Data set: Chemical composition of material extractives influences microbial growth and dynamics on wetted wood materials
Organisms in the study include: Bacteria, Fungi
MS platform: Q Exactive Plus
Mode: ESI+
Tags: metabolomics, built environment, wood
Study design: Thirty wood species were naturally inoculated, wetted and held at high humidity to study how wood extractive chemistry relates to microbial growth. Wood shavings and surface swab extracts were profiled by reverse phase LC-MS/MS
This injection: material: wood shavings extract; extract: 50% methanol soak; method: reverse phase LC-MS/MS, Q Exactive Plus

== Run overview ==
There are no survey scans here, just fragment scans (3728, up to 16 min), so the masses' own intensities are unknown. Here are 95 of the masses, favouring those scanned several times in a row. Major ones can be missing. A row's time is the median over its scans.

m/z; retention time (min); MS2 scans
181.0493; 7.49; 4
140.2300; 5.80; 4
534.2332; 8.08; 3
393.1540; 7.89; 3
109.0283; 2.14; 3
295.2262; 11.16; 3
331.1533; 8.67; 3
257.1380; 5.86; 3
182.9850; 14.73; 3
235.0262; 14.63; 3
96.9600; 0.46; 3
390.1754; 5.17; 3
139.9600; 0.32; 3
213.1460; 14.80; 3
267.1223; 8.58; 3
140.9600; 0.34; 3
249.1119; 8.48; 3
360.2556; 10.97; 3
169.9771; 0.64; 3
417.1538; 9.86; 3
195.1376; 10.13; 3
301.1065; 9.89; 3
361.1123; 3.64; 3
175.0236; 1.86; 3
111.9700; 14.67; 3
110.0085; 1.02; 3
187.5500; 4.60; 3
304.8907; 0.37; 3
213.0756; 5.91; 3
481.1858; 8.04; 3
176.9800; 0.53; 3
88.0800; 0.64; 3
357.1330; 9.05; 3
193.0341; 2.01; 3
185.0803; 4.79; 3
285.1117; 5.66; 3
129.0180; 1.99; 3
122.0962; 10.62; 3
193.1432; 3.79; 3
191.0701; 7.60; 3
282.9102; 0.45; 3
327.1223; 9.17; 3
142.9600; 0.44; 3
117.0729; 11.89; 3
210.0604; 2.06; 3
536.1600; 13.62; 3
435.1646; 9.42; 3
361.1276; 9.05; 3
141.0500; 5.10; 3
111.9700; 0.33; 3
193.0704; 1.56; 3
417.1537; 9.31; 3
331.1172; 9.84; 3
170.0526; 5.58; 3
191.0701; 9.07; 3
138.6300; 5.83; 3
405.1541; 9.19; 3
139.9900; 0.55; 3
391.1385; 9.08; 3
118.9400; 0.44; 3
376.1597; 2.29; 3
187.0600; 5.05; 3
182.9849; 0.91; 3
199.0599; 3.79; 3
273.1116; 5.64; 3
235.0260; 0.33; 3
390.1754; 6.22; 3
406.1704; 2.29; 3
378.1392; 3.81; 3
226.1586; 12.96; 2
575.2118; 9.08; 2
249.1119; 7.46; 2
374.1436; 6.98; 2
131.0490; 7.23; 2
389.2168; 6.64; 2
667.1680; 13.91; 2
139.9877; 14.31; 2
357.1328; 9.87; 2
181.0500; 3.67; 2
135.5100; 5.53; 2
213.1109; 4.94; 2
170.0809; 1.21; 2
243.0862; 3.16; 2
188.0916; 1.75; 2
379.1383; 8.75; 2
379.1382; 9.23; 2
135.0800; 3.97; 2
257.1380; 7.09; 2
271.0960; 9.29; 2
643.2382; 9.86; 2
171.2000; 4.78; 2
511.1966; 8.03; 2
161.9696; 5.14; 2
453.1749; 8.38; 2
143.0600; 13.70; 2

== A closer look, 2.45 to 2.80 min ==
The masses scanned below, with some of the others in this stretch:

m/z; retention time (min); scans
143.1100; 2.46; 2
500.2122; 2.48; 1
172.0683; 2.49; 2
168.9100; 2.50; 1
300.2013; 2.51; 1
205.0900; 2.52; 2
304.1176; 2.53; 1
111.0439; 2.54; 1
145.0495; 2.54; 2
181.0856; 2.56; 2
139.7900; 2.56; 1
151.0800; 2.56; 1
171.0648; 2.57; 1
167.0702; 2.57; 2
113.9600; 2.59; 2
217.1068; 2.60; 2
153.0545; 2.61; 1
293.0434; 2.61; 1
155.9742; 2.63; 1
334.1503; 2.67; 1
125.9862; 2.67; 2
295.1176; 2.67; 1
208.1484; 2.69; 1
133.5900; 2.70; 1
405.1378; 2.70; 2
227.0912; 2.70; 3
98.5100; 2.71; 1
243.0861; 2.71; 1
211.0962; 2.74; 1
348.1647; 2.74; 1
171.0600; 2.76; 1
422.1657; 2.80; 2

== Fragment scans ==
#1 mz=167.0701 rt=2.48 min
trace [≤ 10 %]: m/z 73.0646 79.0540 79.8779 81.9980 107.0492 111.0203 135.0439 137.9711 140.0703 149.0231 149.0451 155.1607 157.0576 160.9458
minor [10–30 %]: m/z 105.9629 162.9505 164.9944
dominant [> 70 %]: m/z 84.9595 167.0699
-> Ion C9H11O3+, likely [M+H]+ of C9H10O3; structure open. Much of the strong signal is not assigned to this ion.

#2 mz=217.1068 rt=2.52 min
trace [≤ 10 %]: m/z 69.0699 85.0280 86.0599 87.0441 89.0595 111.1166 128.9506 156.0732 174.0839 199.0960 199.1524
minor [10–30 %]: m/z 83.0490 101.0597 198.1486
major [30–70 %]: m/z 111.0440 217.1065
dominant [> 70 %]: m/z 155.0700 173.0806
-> Tentatively Lactone G (AA-DEG), O=C1CCCCC(=O)OCCOCCO1 (C10H16O5, [M+H]+).
Structure candidates for C10H16O5 [M+H]+, most likely first: 0.60 Lactone G (AA-DEG), O=C1CCCCC(=O)OCCOCCO1; 0.40 something else
Assigned peaks: 69.0699: C5H9+; 83.0490: C5H7O+; 85.0280: C4H5O2+; 87.0441: C4H7O2+; 89.0595: C4H9O2+; 101.0597: C5H9O2+; 111.0440: C6H7O2+; 111.1166: C8H15+; 155.0700: C8H11O3+; 173.0806: C8H13O4+; 199.0960: C10H15O4+; 217.1065: C10H17O5+ (precursor)

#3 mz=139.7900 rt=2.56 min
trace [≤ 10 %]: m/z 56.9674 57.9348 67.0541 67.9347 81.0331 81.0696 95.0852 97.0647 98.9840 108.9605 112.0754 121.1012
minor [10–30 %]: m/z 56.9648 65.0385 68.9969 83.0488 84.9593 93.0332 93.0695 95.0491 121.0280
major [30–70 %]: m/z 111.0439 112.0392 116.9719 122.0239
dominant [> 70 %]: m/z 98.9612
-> No annotation.

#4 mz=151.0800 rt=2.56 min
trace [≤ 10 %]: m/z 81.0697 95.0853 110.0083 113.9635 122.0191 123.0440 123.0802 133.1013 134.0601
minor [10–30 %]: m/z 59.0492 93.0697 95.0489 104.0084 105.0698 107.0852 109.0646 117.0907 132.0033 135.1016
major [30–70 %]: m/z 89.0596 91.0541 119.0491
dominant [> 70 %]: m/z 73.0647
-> Fragments with one fitting formula: 89.0596 C4H9O2+, 59.0492 C3H7O+. Often a marker: 89.0596 (polyethylene glycol unit); isomers are possible.

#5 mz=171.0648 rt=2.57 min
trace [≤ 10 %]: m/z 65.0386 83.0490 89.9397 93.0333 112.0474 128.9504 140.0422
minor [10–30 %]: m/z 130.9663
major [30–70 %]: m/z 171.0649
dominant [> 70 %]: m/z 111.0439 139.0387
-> Ion C8H11O4+, likely [M+H]+ of C8H10O4; structure open.
Assigned peaks: 65.0386: C5H5+; 83.0490: C5H7O+; 93.0333: C6H5O+; 111.0439: C6H7O2+; 139.0387: C7H7O3+; 171.0649: C8H11O4+ (precursor)

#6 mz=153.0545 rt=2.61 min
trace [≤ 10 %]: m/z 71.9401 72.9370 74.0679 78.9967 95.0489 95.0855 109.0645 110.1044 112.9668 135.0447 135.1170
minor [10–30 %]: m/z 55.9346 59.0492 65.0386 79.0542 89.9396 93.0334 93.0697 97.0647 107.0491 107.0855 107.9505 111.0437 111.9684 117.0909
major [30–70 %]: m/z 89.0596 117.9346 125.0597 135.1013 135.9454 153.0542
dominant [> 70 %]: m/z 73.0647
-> Composition C8H9O3+; not identified further.

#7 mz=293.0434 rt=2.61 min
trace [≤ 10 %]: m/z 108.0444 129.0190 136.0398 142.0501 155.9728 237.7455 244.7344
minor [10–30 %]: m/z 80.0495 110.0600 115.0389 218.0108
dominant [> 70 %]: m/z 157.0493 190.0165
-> Ion formula probably C9H13N2O7S+.
Structure candidates for C9H12N2O7S [M+H]+, most likely first: 0.13 NC1(C(=O)NCC(=O)O)CS(=O)(=O)C2C(C(=O)O)C21 (in silico); 0.03 NC1(C(=O)O)CS(=O)(=O)C2C(C(=O)NCC(=O)O)C21 (in silico); 0.84 something else
Assigned peaks: 80.0495: C5H6N+; 108.0444: C6H6NO+; 110.0600: C6H8NO+; 115.0389: C5H7O3+; 129.0190: C5H5O4+; 136.0398: C7H6NO2+; 142.0501: C6H8NO3+; 157.0493: C7H9O4+; 190.0165: C6H8NO4S+; 218.0108: C7H8NO5S+

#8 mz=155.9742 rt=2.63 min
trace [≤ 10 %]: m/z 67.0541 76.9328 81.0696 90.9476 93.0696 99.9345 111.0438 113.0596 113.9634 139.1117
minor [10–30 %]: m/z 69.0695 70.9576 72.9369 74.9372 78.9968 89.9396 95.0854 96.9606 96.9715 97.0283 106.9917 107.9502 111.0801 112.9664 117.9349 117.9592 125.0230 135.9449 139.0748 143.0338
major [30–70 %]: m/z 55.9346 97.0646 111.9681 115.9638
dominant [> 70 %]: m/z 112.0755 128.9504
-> Not annotated.

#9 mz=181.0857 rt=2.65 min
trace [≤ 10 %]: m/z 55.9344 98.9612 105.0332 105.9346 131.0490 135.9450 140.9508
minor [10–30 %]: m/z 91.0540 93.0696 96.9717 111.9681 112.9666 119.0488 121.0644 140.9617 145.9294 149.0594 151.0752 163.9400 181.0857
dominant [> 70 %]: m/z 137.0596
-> Composition C10H13O3+; not identified further.
Structure candidates for C10H12O3 [M+H]+, most likely first: 0.11 Coniferyl alcohol, COc1cc(C=CCO)ccc1O; 0.89 something else
Assigned peaks: 91.0540: C7H7+; 93.0696: C7H9+; 105.0332: C7H5O+; 119.0488: C8H7O+; 121.0644: C8H9O+; 131.0490: C9H7O+; 137.0596: C8H9O2+; 149.0594: C9H9O2+; 151.0752: C9H11O2+; 181.0857: C10H13O3+ (precursor)

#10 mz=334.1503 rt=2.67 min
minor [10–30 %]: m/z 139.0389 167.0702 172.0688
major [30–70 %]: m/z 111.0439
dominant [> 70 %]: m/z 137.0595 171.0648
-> Tentatively vanilloloside, COc1cc(CO)ccc1OC1OC(CO)C(O)C(O)C1O or a related isomer (C14H20O8, [M+NH4]+).
Structure candidates for C14H20O8 [M+NH4]+, most likely first: 0.12 vanilloloside, COc1cc(CO)ccc1OC1OC(CO)C(O)C(O)C1O; 0.09 2-Hydroxy-4-(2-hydroxyethyl)phenyl-beta-D-glucopyranoside, OCCc1ccc(OC2OC(CO)C(O)C(O)C2O)c(O)c1; 0.03 OCC1OC(OCCc2ccc(O)cc2O)C(O)C(O)C1O; 0.76 something else
Assigned peaks: 111.0439: C6H7O2+; 137.0595: C8H9O2+; 139.0389: C7H7O3+; 167.0702: C9H11O3+; 171.0648: C8H11O4+

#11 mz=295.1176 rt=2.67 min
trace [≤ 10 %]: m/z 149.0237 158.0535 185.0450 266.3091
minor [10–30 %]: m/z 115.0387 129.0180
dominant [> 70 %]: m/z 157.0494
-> Ion C15H19O6+; neutral C15H18O6, RDBE 7; structure open.
Assigned peaks: 115.0387: C5H7O3+; 129.0180: C5H5O4+; 149.0237: C8H5O3+; 157.0494: C7H9O4+; 185.0450: C8H9O5+

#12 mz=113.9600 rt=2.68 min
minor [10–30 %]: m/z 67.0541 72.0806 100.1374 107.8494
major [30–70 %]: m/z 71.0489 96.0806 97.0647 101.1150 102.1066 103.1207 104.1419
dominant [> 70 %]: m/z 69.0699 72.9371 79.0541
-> Unknown.

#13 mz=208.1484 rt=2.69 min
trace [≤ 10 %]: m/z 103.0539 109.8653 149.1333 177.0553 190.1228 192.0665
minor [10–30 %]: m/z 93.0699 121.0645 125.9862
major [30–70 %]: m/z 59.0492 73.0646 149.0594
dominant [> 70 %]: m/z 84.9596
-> Fragments with one fitting formula: 59.0492 C3H7O+.

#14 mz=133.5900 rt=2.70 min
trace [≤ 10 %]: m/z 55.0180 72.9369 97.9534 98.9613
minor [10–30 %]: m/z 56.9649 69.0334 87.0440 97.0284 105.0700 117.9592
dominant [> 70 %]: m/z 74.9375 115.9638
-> Reads as inorganic or metal-containing ion.

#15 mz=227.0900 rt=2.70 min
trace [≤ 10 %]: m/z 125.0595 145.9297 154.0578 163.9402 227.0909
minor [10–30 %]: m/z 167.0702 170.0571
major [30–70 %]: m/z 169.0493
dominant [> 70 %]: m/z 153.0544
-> Tentatively 2,6-dimethoxy-1-acetonylquinol, COC1=CC(=O)C=C(OC)C1(O)CC(C)=O (C11H14O5, [M+H]+).
Structure candidates for C11H14O5 [M+H]+, most likely first: 0.65 2,6-dimethoxy-1-acetonylquinol, COC1=CC(=O)C=C(OC)C1(O)CC(C)=O; 0.05 (2'-oxodelitpyrone A, CCC(=O)C(O)c1c(OC)cc(=O)oc1C; 0.03 COC1=C2C(=O)C(C)COC2(C)OC(O)=C1; 0.27 something else
Assigned peaks: 125.0595: C7H9O2+; 153.0544: C8H9O3+; 167.0702: C9H11O3+; 169.0493: C8H9O4+; 170.0571: C8H10O4+•; 227.0909: C11H15O5+ (precursor)

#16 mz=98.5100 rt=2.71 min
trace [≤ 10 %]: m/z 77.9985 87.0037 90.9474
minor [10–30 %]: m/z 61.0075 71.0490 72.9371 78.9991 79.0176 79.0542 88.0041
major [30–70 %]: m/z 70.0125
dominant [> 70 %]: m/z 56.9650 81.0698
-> Unassigned.

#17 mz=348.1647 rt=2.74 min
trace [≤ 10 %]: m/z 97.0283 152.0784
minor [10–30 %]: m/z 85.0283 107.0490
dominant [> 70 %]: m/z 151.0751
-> Likely COc1cc(CCO)ccc1OC1OC(CO)C(O)C(O)C1O or a close isomer (C15H22O8, [M+NH4]+). Likely class: Organooxygen compounds.
Structure candidates for C15H22O8 [M+NH4]+, most likely first: 0.06 COc1cc(CCO)ccc1OC1OC(CO)C(O)C(O)C1O; 0.06 COc1cc(CCOC2OC(CO)C(O)C(O)C2O)ccc1O; 0.03 COc1ccc(CCO)cc1OC1OC(CO)C(O)C(O)C1O (in silico); 0.85 something else
Assigned peaks: 85.0283: C4H5O2+; 97.0283: C5H5O2+; 107.0490: C7H7O+; 151.0751: C9H11O2+

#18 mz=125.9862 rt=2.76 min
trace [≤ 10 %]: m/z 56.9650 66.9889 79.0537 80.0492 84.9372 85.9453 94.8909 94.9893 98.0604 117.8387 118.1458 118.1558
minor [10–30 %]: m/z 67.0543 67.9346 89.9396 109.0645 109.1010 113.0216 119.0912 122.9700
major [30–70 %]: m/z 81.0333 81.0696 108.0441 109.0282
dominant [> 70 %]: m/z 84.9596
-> No annotation.

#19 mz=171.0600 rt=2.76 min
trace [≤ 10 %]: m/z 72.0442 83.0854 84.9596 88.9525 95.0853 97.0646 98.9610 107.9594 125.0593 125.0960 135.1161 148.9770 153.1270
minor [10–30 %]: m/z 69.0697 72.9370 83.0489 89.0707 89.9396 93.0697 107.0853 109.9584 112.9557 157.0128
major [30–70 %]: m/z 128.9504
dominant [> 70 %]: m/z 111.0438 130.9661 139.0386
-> Fragments with one fitting formula: 95.0853 C7H11+, 93.0697 C7H9+, 69.0697 C5H9+.

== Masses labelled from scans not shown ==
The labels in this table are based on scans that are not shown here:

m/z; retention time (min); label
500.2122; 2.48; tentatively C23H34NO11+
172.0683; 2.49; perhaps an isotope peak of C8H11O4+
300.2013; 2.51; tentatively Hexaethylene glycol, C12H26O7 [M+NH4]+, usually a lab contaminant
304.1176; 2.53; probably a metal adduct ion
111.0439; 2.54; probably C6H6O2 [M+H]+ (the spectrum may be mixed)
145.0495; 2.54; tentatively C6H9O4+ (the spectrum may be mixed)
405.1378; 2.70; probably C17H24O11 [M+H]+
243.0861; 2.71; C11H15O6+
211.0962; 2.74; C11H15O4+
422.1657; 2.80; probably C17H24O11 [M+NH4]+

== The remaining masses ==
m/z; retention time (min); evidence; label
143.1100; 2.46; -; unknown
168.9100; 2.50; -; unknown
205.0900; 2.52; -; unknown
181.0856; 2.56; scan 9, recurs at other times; C10H13O3+ (perhaps background, or a peak's tail)
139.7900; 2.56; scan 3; unknown
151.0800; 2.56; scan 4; unknown
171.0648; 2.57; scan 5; probably C8H10O4 [M+H]+
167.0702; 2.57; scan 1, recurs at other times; probably C9H10O3 [M+H]+ (the spectrum may be mixed) (perhaps background, or a peak's tail)
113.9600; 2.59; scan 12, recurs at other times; unknown (perhaps background, or a peak's tail)
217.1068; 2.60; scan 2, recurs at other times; tentatively Lactone G (AA-DEG), C10H16O5 [M+H]+, usually a lab contaminant (perhaps background, or a peak's tail)
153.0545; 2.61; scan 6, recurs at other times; probably C8H9O3+ (perhaps background, or a peak's tail)
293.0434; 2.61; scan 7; tentatively C9H13N2O7S+
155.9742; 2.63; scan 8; unknown
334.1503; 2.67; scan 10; tentatively vanilloloside or an isomer, C14H20O8 [M+NH4]+
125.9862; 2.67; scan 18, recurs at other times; unknown (perhaps background, or a peak's tail)
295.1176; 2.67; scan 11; C15H19O6+
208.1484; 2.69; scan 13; unknown
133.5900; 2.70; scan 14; probably an inorganic or metal-containing ion
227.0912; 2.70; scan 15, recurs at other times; tentatively 2,6-dimethoxy-1-acetonylquinol, C11H14O5 [M+H]+ (perhaps background, or a peak's tail)
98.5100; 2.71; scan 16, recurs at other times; unknown (perhaps background, or a peak's tail)
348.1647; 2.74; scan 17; likely COc1cc(CCO)ccc1OC1OC(CO)C(O)C(O)C1O or an isomer, C15H22O8 [M+NH4]+
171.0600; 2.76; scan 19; unknown